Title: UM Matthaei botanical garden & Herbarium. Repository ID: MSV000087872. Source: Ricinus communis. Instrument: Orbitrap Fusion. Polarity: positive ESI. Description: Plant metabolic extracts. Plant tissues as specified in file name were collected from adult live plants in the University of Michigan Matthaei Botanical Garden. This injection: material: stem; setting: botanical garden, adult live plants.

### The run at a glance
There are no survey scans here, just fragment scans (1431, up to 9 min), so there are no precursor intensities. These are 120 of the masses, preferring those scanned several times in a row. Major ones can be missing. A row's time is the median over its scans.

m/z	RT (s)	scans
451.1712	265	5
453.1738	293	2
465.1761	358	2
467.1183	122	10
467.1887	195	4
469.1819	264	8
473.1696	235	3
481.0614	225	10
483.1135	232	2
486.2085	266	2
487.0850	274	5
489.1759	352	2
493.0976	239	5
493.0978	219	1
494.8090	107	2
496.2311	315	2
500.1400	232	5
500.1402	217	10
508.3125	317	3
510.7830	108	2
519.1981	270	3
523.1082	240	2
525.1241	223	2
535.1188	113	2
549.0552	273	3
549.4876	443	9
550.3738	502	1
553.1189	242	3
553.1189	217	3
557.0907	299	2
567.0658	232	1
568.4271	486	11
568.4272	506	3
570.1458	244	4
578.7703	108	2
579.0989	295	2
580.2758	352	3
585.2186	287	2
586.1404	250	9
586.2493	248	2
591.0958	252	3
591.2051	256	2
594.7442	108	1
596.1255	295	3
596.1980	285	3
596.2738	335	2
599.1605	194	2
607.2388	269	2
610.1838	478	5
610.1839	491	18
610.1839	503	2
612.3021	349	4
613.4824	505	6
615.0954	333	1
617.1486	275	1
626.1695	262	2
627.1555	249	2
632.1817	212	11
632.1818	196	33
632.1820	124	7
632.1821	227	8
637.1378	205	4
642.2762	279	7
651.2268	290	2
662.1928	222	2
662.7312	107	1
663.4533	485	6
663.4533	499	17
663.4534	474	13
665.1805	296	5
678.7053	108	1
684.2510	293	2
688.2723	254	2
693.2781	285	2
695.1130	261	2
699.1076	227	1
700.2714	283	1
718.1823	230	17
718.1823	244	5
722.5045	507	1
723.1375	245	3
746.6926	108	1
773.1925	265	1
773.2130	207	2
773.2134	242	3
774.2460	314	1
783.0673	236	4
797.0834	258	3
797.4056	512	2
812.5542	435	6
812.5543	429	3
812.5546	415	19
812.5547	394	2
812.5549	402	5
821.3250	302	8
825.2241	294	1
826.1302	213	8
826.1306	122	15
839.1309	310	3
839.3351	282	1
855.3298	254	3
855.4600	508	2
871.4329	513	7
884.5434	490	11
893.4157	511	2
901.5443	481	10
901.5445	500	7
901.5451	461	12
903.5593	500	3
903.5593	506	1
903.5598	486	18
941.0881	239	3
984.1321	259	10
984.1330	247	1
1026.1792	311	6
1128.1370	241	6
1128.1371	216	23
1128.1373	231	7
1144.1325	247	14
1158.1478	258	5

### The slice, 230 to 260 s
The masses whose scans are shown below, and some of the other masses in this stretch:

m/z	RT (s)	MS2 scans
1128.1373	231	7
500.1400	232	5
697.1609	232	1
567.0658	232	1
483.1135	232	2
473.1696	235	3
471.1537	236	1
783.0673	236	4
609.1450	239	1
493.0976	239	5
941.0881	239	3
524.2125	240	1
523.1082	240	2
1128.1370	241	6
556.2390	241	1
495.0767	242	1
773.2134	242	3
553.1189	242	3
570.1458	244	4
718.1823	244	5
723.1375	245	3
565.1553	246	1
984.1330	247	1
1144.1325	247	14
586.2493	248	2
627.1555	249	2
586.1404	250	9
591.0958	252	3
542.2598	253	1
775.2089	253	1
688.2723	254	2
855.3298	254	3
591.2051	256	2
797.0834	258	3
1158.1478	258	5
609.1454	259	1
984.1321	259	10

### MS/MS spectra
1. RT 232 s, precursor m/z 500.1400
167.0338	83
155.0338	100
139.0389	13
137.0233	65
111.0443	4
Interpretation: C21H26NO13+; most likely C21H22O13 as [M+NH4]+. No structure assigned. (p = 0.99).
Peak formulas, by exact mass:
167.0338 C8H7O4+
155.0338 C7H7O4+
139.0389 C7H7O3+
137.0233 C7H5O3+
111.0443 C6H7O2+
Candidates for C21H22O13 [M+NH4]+, with the chance of each:
O=C(O)Cc1c(O)cc(OC2OC(CO)C(O)C(O)C2O)cc1OC(=O)c1ccc(O)c(O)c1: 0.15
O=C(O)Cc1c(O)cc(O)cc1OC1OC(COC(=O)c2ccc(O)c(O)c2)C(O)C(O)C1O (in silico): 0.04
not listed: 0.81

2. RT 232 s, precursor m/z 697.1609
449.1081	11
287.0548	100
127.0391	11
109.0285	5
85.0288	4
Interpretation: C30H33O19+; most likely C30H32O19 as [M+H]+. No structure assigned. (p = 0.97).
Peak formulas, by exact mass:
449.1081 C21H21O11+
287.0548 C15H11O6+
127.0391 C6H7O3+
109.0285 C6H5O2+
85.0288 C4H5O2+
Candidates for C30H32O19 [M+H]+, with the chance of each:
O=C(O)CC(=O)OCC1OC(OCC2OC(Oc3c(-c4ccc(O)cc4)oc4cc(O)cc(O)c4c3=O)C(O)C(O)C2O)C(O)C(O)C1O (in silico): 0.09
O=C(O)CC(=O)OCC1OC(Oc2c(-c3ccc(OC4OC(CO)C(O)C(O)C4O)cc3)oc3cc(O)cc(O)c3c2=O)C(O)C(O)C1O (in silico): 0.04
Kaempferol 3-(6''-malonylglucoside)-7-glucoside, O=C(O)CC(=O)OCC1OC(Oc2c(-c3ccc(O)cc3)oc3cc(OC4OC(CO)C(O)C(O)C4O)cc(O)c3c2=O)C(O)C(O)C1O: 0.04
not listed: 0.83

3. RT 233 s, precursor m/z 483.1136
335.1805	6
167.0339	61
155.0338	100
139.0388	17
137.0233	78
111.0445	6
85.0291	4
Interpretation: Appears at about the same time as scan 1, and the two masses fit one molecule, C21H22O13, as [M+NH4]+ there and [M+H]+ here. That would make the ion C21H23O13+.
Peak formulas, by exact mass:
167.0339 C8H7O4+
155.0338 C7H7O4+
139.0388 C7H7O3+
137.0233 C7H5O3+
111.0445 C6H7O2+
85.0291 C4H5O2+

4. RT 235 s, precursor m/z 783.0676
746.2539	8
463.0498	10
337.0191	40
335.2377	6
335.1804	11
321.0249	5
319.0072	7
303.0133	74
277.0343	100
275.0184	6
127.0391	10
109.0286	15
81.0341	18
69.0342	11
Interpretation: C34H23O22+; most likely C34H22O22 as [M+H]+. No structure assigned. (p = 0.70). Likely class: Tannins.
Peak formulas, by exact mass:
463.0498 C20H15O13+
337.0191 C14H9O10+
321.0249 C14H9O9+
277.0343 C13H9O7+
275.0184 C13H7O7+
127.0391 C6H7O3+
109.0286 C6H5O2+
81.0341 C5H5O+
69.0342 C4H5O+

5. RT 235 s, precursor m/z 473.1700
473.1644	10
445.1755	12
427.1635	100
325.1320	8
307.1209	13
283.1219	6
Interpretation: Ranked ion formulas (unconfirmed): C27H25N2O6+ 0.77. Top candidate: [M+H]+ of C27H24N2O6. If C27H25N2O6+: fragment formulas: 445.1755 C26H25N2O5+, 427.1635 C26H23N2O4+, 283.1219 C20H15N2+. Neutral losses: CO to 445.1755, CH2O2 to 427.1635.

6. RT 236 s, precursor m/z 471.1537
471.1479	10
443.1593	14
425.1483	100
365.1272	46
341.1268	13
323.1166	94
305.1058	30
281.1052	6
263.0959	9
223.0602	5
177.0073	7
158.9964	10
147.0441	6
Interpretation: Ranked ion formulas (unconfirmed): C18H31O12S+ 0.30; C19H27N4O8S+ 0.11. Neutral losses: CO to 443.1593, CH2O2 to 425.1483.

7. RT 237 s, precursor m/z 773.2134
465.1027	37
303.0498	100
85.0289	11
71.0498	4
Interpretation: C33H41O21+; most likely C33H40O21 as [M+H]+. No structure assigned. (p = 1.00).
Peak formulas, by exact mass:
465.1027 C21H21O12+
303.0498 C15H11O7+
85.0289 C4H5O2+
71.0498 C4H7O+
Candidates for C33H40O21 [M+H]+, with the chance of each:
CC1OC(OC2C(Oc3c(-c4ccc(O)c(O)c4)oc4cc(OC5OC(CO)C(O)C(O)C5O)cc(O)c4c3=O)OC(CO)C(O)C2O)C(O)C(O)C1O: 0.08
CC1OC(OCC2OC(Oc3c(-c4ccc(O)cc4)oc4cc(O)c(OC5OC(CO)C(O)C(O)C5O)c(O)c4c3=O)C(O)C(O)C2O)C(O)C(O)C1O: 0.04
CC1OC(OCC2OC(Oc3cc(O)c4c(=O)c(OC5OC(CO)C(O)C(O)C5O)c(-c5ccc(O)c(O)c5)oc4c3)C(O)C(O)C2O)C(O)C(O)C1O: 0.03
not listed: 0.85

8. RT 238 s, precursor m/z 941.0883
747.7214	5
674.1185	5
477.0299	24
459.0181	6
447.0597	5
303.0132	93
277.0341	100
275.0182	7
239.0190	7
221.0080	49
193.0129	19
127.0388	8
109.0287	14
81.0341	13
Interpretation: Ion formula probably C40H29O27+. (p = 0.78).
Peak formulas, by exact mass:
477.0299 C20H13O14+
459.0181 C20H11O13+
277.0341 C13H9O7+
275.0182 C13H7O7+
239.0190 C10H7O7+
193.0129 C9H5O5+
127.0388 C6H7O3+
109.0287 C6H5O2+
81.0341 C5H5O+

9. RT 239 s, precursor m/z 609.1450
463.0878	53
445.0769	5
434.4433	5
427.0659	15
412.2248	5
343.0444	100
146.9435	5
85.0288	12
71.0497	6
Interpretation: C27H29O16+; most likely C27H28O16 as [M+H]+. No structure assigned. (p = 0.82).
Peak formulas, by exact mass:
463.0878 C21H19O12+
445.0769 C21H17O11+
427.0659 C21H15O10+
343.0444 C17H11O8+
85.0288 C4H5O2+
71.0497 C4H7O+

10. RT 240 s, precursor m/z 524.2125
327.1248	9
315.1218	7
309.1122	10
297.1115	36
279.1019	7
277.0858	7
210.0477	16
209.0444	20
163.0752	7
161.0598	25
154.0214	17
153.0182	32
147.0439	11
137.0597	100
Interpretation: C25H34NO11+; most likely C25H30O11 as [M+NH4]+. No structure assigned. (p = 0.95).
Peak formulas, by exact mass:
327.1248 C19H19O5+
315.1218 C18H19O5+
297.1115 C18H17O4+
279.1019 C18H15O3+
277.0858 C18H13O3+
209.0444 C10H9O5+
163.0752 C10H11O2+
161.0598 C10H9O2+
153.0182 C7H5O4+
147.0439 C9H7O2+
137.0597 C8H9O2+
Candidates for C25H30O11 [M+NH4]+, with the chance of each:
COc1cc(C2Oc3c(OC4OC(CO)C(O)C(O)C4O)cc(C=CCO)cc3C2CO)ccc1O: 0.06
COc1cc(C2Oc3cc(C=CCO)ccc3OC2CO)ccc1OC1OC(CO)C(O)C(O)C1O (in silico): 0.04
not listed: 0.90

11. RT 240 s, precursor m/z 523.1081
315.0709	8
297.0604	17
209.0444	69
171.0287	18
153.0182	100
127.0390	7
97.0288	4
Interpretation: C23H23O14+; most likely C23H22O14 as [M+H]+. No structure assigned. (p = 0.99).
Peak formulas, by exact mass:
315.0709 C13H15O9+
297.0604 C13H13O8+
209.0444 C10H9O5+
171.0287 C7H7O5+
153.0182 C7H5O4+
127.0390 C6H7O3+
97.0288 C5H5O2+

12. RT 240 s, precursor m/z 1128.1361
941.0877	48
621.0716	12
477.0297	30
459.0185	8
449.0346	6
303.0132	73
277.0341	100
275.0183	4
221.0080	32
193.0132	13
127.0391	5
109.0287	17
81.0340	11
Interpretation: Small ions: 127.0391 C6H7O3+, 109.0287 C6H5O2+, 81.0340 C5H5O+.

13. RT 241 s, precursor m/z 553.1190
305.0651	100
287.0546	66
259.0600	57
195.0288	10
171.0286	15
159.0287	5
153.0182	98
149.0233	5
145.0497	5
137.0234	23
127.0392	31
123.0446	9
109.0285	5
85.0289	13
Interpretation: C24H25O15+; most likely C24H24O15 as [M+H]+. No structure assigned. (p = 0.98).
Peak formulas, by exact mass:
305.0651 C15H13O7+
287.0546 C15H11O6+
259.0600 C14H11O5+
195.0288 C9H7O5+
171.0286 C7H7O5+
159.0287 C6H7O5+
153.0182 C7H5O4+
149.0233 C8H5O3+
145.0497 C6H9O4+
137.0234 C7H5O3+
127.0392 C6H7O3+
123.0446 C7H7O2+
109.0285 C6H5O2+
85.0289 C4H5O2+

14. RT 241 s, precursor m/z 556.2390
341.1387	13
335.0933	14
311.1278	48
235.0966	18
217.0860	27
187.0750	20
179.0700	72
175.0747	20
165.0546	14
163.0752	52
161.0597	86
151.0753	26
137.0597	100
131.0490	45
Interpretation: [M+NH4]+ of C26H34O12; a weak lead is COc1cc(C(OC2OC(CO)C(O)C(O)C2O)C(CO)Oc2ccc(C=CCO)cc2OC)ccc1O or something close to it. (p = 0.53).
Peak formulas, by exact mass:
235.0966 C13H15O4+
217.0860 C13H13O3+
187.0750 C12H11O2+
179.0700 C10H11O3+
175.0747 C11H11O2+
165.0546 C9H9O3+
163.0752 C10H11O2+
161.0597 C10H9O2+
151.0753 C9H11O2+
137.0597 C8H9O2+
131.0490 C9H7O+

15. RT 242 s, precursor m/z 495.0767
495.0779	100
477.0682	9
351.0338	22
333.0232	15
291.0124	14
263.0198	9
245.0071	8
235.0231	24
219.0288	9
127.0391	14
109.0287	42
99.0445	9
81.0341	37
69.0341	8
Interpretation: The ion is C21H19O14+. (p = 0.98).
Peak formulas, by exact mass:
495.0779 precursor
477.0682 C21H17O13+ loss of H2O
351.0338 C15H11O10+
333.0232 C15H9O9+
291.0124 C13H7O8+
263.0198 C12H7O7+
235.0231 C11H7O6+
219.0288 C11H7O5+
127.0391 C6H7O3+
109.0287 C6H5O2+
99.0445 C5H7O2+
81.0341 C5H5O+
69.0341 C4H5O+

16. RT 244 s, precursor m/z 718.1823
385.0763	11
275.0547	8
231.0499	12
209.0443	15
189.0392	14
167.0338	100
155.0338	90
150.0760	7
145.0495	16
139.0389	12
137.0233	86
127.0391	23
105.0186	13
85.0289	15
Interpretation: C29H36NO20+; most likely C29H32O20 as [M+NH4]+. No structure assigned. (p = 0.86).
Peak formulas, by exact mass:
385.0763 C16H17O11+
275.0547 C14H11O6+
231.0499 C9H11O7+
209.0443 C10H9O5+
189.0392 C7H9O6+
167.0338 C8H7O4+
155.0338 C7H7O4+
150.0760 C5H12NO4+
145.0495 C6H9O4+
139.0389 C7H7O3+
137.0233 C7H5O3+
127.0391 C6H7O3+
105.0186 C3H5O4+
85.0289 C4H5O2+

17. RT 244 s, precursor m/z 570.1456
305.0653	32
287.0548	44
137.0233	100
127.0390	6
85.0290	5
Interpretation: Elutes with scan 13, and the two masses fit one molecule, C24H24O15, as [M+H]+ there and [M+NH4]+ here. So this ion is probably C24H28NO15+.
Peak formulas, by exact mass:
305.0653 C15H13O7+
287.0548 C15H11O6+
137.0233 C7H5O3+
127.0390 C6H7O3+
85.0290 C4H5O2+

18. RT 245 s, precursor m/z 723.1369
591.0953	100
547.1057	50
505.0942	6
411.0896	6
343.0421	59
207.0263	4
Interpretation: Appears at about the same time as scan 16, and together they fit one molecule, C29H32O20, as [M+NH4]+ there and [M+Na]+ here. So this ion is probably C29H32NaO20+.
Peak formulas, by exact mass:
591.0953 C24H24NaO16+
547.1057 C23H24NaO14+
505.0942 C21H22NaO13+
411.0896 C16H20NaO11+
343.0421 C15H12NaO8+
207.0263 C8H8NaO5+

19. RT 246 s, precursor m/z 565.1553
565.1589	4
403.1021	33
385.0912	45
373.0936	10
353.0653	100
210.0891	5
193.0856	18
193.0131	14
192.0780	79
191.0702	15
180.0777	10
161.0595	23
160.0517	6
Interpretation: C26H29O14+; most likely C26H28O14 as [M+H]+. No structure assigned. (p = 0.98).
Peak formulas, by exact mass:
565.1589 precursor
403.1021 C20H19O9+
385.0912 C20H17O8+
373.0936 C19H17O8+
353.0653 C19H13O7+
193.0856 C11H13O3+
193.0131 C9H5O5+
192.0780 C11H12O3+•
191.0702 C11H11O3+
180.0777 C10H12O3+•
161.0595 C10H9O2+

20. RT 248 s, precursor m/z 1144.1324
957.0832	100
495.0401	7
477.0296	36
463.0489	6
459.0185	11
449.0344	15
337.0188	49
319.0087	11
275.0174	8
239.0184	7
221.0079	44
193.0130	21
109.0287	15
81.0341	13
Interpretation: Small ions: 109.0287 C6H5O2+, 81.0341 C5H5O+.

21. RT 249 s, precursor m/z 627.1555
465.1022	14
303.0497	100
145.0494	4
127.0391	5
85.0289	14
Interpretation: C27H31O17+; most likely C27H30O17 as [M+H]+. No structure assigned. (p = 0.96).
Peak formulas, by exact mass:
465.1022 C21H21O12+
303.0497 C15H11O7+
145.0494 C6H9O4+
127.0391 C6H7O3+
85.0289 C4H5O2+
Candidates for C27H30O17 [M+H]+, with the chance of each:
q-Gal-glu, O=c1c(OC2OC(CO)C(O)C(O)C2O)c(-c2ccc(O)c(O)c2)oc2cc(OC3OC(CO)C(O)C(O)C3O)cc(O)c12: 0.24
Quercetin 3-gentiobioside, O=c1c(OC2OC(COC3OC(CO)C(O)C(O)C3O)C(O)C(O)C2O)c(-c2ccc(O)c(O)c2)oc2cc(O)cc(O)c12: 0.07
Quercetin 3-O-sophoroside, O=c1c(OC2OC(CO)C(O)C(O)C2OC2OC(CO)C(O)C(O)C2O)c(-c2ccc(O)c(O)c2)oc2cc(O)cc(O)c12: 0.07
Quercetin-3,4'-O-di-beta-glucoside, O=c1c(OC2OC(CO)C(O)C(O)C2O)c(-c2ccc(OC3OC(CO)C(O)C(O)C3O)c(O)c2)oc2cc(O)cc(O)c12: 0.04
Quercetin 3-beta-laminaribioside, O=c1c(OC2OC(CO)C(O)C(OC3OC(CO)C(O)C(O)C3O)C2O)c(-c2ccc(O)c(O)c2)oc2cc(O)cc(O)c12: 0.04
not listed: 0.54

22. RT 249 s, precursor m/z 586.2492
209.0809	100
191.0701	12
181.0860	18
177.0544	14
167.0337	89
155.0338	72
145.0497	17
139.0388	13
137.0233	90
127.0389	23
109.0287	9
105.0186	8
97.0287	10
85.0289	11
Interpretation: Ion formula probably C27H40NO13+. (p = 0.68).
Peak formulas, by exact mass:
209.0809 C11H13O4+
191.0701 C11H11O3+
181.0860 C10H13O3+
177.0544 C10H9O3+
167.0337 C8H7O4+
155.0338 C7H7O4+
145.0497 C6H9O4+
139.0388 C7H7O3+
137.0233 C7H5O3+
127.0389 C6H7O3+
109.0287 C6H5O2+
105.0186 C3H5O4+
97.0287 C5H5O2+
85.0289 C4H5O2+
Candidates for C27H36O13 [M+NH4]+, with the chance of each:
Citrusin B, COc1cc(C(O)C(CO)Oc2c(OC)cc(C=CCO)cc2OC)ccc1OC1OC(CO)C(O)C(O)C1O: 0.21
Guaiacylglycerol beta-sinapyl ether 7-O-glucoside, COc1cc(C(OC2OC(CO)C(O)C(O)C2O)C(CO)Oc2c(OC)cc(C=CCO)cc2OC)ccc1O: 0.14
COc1cc(C(O)C(COC2OC(CO)C(O)C(O)C2O)Oc2c(OC)cc(CC=CO)cc2OC)ccc1O: 0.09
COc1cc(C(OC2OC(CO)C(O)C(O)C2O)C(CO)Oc2c(OC)cc(CC=CO)cc2OC)ccc1O: 0.04
not listed: 0.52

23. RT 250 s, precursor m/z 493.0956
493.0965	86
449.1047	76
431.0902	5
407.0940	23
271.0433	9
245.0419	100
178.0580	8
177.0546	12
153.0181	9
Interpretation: C20H22NaO13+; most likely C20H22O13 as [M+Na]+. No structure assigned. (p = 0.90).
Peak formulas, by exact mass:
493.0965 precursor
449.1047 C19H22NaO11+ loss of CO2
407.0940 C17H20NaO10+ loss of C3H2O3
271.0433 C9H12NaO8+
245.0419 C11H10NaO5+
177.0546 C10H9O3+
153.0181 C7H5O4+

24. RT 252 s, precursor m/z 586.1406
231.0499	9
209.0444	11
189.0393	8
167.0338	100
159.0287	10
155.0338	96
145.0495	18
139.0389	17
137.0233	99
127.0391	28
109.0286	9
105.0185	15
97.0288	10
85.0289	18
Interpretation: C24H28NO16+; most likely C24H24O16 as [M+NH4]+. No structure assigned. (p = 0.99).
Peak formulas, by exact mass:
231.0499 C9H11O7+
209.0444 C10H9O5+
189.0393 C7H9O6+
167.0338 C8H7O4+
159.0287 C6H7O5+
155.0338 C7H7O4+
145.0495 C6H9O4+
139.0389 C7H7O3+
137.0233 C7H5O3+
127.0391 C6H7O3+
109.0286 C6H5O2+
105.0185 C3H5O4+
97.0288 C5H5O2+
85.0289 C4H5O2+

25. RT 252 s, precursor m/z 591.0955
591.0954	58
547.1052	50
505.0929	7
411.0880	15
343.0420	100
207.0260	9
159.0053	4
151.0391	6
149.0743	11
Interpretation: Elutes with scan 24, and together they fit one molecule, C24H24O16, as [M+NH4]+ there and [M+Na]+ here. That would make the ion C24H24NaO16+.
Peak formulas, by exact mass:
591.0954 precursor
547.1052 C23H24NaO14+ loss of CO2
343.0420 C15H12NaO8+
207.0260 C8H8NaO5+
159.0053 C7H4NaO3+
151.0391 C8H7O3+

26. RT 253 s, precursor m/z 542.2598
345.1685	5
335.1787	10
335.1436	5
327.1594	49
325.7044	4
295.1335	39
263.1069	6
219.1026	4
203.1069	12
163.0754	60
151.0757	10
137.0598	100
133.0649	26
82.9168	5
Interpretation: [M+NH4]+ of C26H36O11; a weak lead is Secoisolariciresinol monoglucoside, COc1cc(CC(CO)C(COC2OC(CO)C(O)C(O)C2O)Cc2ccc(O)c(OC)c2)ccc1O or something close to it. (p = 0.52). Likely class: Lignan glycosides.
Peak formulas, by exact mass:
345.1685 C20H25O5+
295.1335 C19H19O3+
263.1069 C18H15O2+
219.1026 C13H15O3+
203.1069 C13H15O2+
163.0754 C10H11O2+
151.0757 C9H11O2+
137.0598 C8H9O2+
133.0649 C9H9O+

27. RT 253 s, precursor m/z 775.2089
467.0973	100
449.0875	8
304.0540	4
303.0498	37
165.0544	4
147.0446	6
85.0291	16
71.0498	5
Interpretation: C36H39O19+; most likely C36H38O19 as [M+H]+. No structure assigned. (p = 0.88).
Peak formulas, by exact mass:
467.0973 C24H19O10+
449.0875 C24H17O9+
303.0498 C15H11O7+
165.0544 C9H9O3+
147.0446 C9H7O2+
85.0291 C4H5O2+
71.0498 C4H7O+

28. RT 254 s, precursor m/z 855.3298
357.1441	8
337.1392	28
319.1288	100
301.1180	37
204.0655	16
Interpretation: Ion formula probably C41H51N4O16+. (p = 0.77).
Peak formulas, by exact mass:
357.1441 C19H21N2O5+
337.1392 C16H21N2O6+
319.1288 C16H19N2O5+
301.1180 C16H17N2O4+
204.0655 C11H10NO3+

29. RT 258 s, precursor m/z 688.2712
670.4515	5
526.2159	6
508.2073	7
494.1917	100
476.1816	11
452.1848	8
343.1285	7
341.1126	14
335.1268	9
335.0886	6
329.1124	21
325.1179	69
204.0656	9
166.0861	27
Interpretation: C33H42N3O13+; most likely C33H41N3O13 as [M+H]+. No structure assigned. (p = 0.70).
Peak formulas, by exact mass:
508.2073 C27H30N3O7+
494.1917 C26H28N3O7+
476.1816 C26H26N3O6+
343.1285 C18H19N2O5+
341.1126 C18H17N2O5+
335.0886 C15H15N2O7+
329.1124 C17H17N2O5+
325.1179 C18H17N2O4+
204.0656 C11H10NO3+
166.0861 C9H12NO2+

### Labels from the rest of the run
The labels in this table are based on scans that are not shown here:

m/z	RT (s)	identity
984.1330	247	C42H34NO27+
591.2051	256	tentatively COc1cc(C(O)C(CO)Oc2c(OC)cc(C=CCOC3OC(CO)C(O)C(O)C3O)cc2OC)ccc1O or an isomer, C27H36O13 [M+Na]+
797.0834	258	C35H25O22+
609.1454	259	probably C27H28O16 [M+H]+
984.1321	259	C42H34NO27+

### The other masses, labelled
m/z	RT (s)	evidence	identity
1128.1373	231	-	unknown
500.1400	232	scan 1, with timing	probably [M+NH4]+ of the molecule that gives 483.1135 (C21H22O13)
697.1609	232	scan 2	probably C30H32O19 [M+H]+
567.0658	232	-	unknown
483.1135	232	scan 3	probably C21H22O13 [M+H]+
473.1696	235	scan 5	unknown
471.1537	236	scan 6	unknown
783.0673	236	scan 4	probably C34H22O22 [M+H]+
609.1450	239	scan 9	probably C27H28O16 [M+H]+
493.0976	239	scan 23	probably C20H22O13 [M+Na]+
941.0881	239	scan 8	tentatively C40H29O27+
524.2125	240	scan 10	probably C25H30O11 [M+NH4]+
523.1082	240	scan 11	probably C23H22O14 [M+H]+
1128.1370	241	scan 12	unknown
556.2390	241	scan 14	tentatively COc1cc(C(OC2OC(CO)C(O)C(O)C2O)C(CO)Oc2ccc(C=CCO)cc2OC)ccc1O or an isomer, C26H34O12 [M+NH4]+
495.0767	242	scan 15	C21H19O14+
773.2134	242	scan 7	probably C33H40O21 [M+H]+
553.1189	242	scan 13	probably C24H24O15 [M+H]+
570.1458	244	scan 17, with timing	probably [M+NH4]+ of the molecule that gives 553.1189 (C24H24O15)
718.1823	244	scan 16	probably C29H32O20 [M+NH4]+
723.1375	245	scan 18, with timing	probably [M+Na]+ of the molecule that gives 718.1823 (C29H32O20)
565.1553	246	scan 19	probably C26H28O14 [M+H]+
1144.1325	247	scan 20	unknown
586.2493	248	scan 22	tentatively C27H40NO13+
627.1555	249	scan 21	probably C27H30O17 [M+H]+
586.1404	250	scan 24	probably C24H24O16 [M+NH4]+
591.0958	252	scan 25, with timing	probably [M+Na]+ of the molecule that gives 586.1404 (C24H24O16)
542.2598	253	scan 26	tentatively Secoisolariciresinol monoglucoside or an isomer, C26H36O11 [M+NH4]+
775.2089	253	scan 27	probably C36H38O19 [M+H]+
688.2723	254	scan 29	probably C33H41N3O13 [M+H]+
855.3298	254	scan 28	tentatively C41H51N4O16+
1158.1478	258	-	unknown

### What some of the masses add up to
- At 232 s, 2 masses probably come from one molecule, C21H22O13: 483.1135 [M+H]+ and 500.1400 [M+NH4]+.
- At 242 s, 2 masses probably come from one molecule, C24H24O15: 553.1189 [M+H]+ and 570.1458 [M+NH4]+.
- At 244 s, 2 masses probably come from one molecule, C29H32O20: 718.1823 [M+NH4]+ and 723.1375 [M+Na]+.
- At 250 s, 2 masses probably come from one molecule, C24H24O16: 586.1404 [M+NH4]+ and 591.0958 [M+Na]+.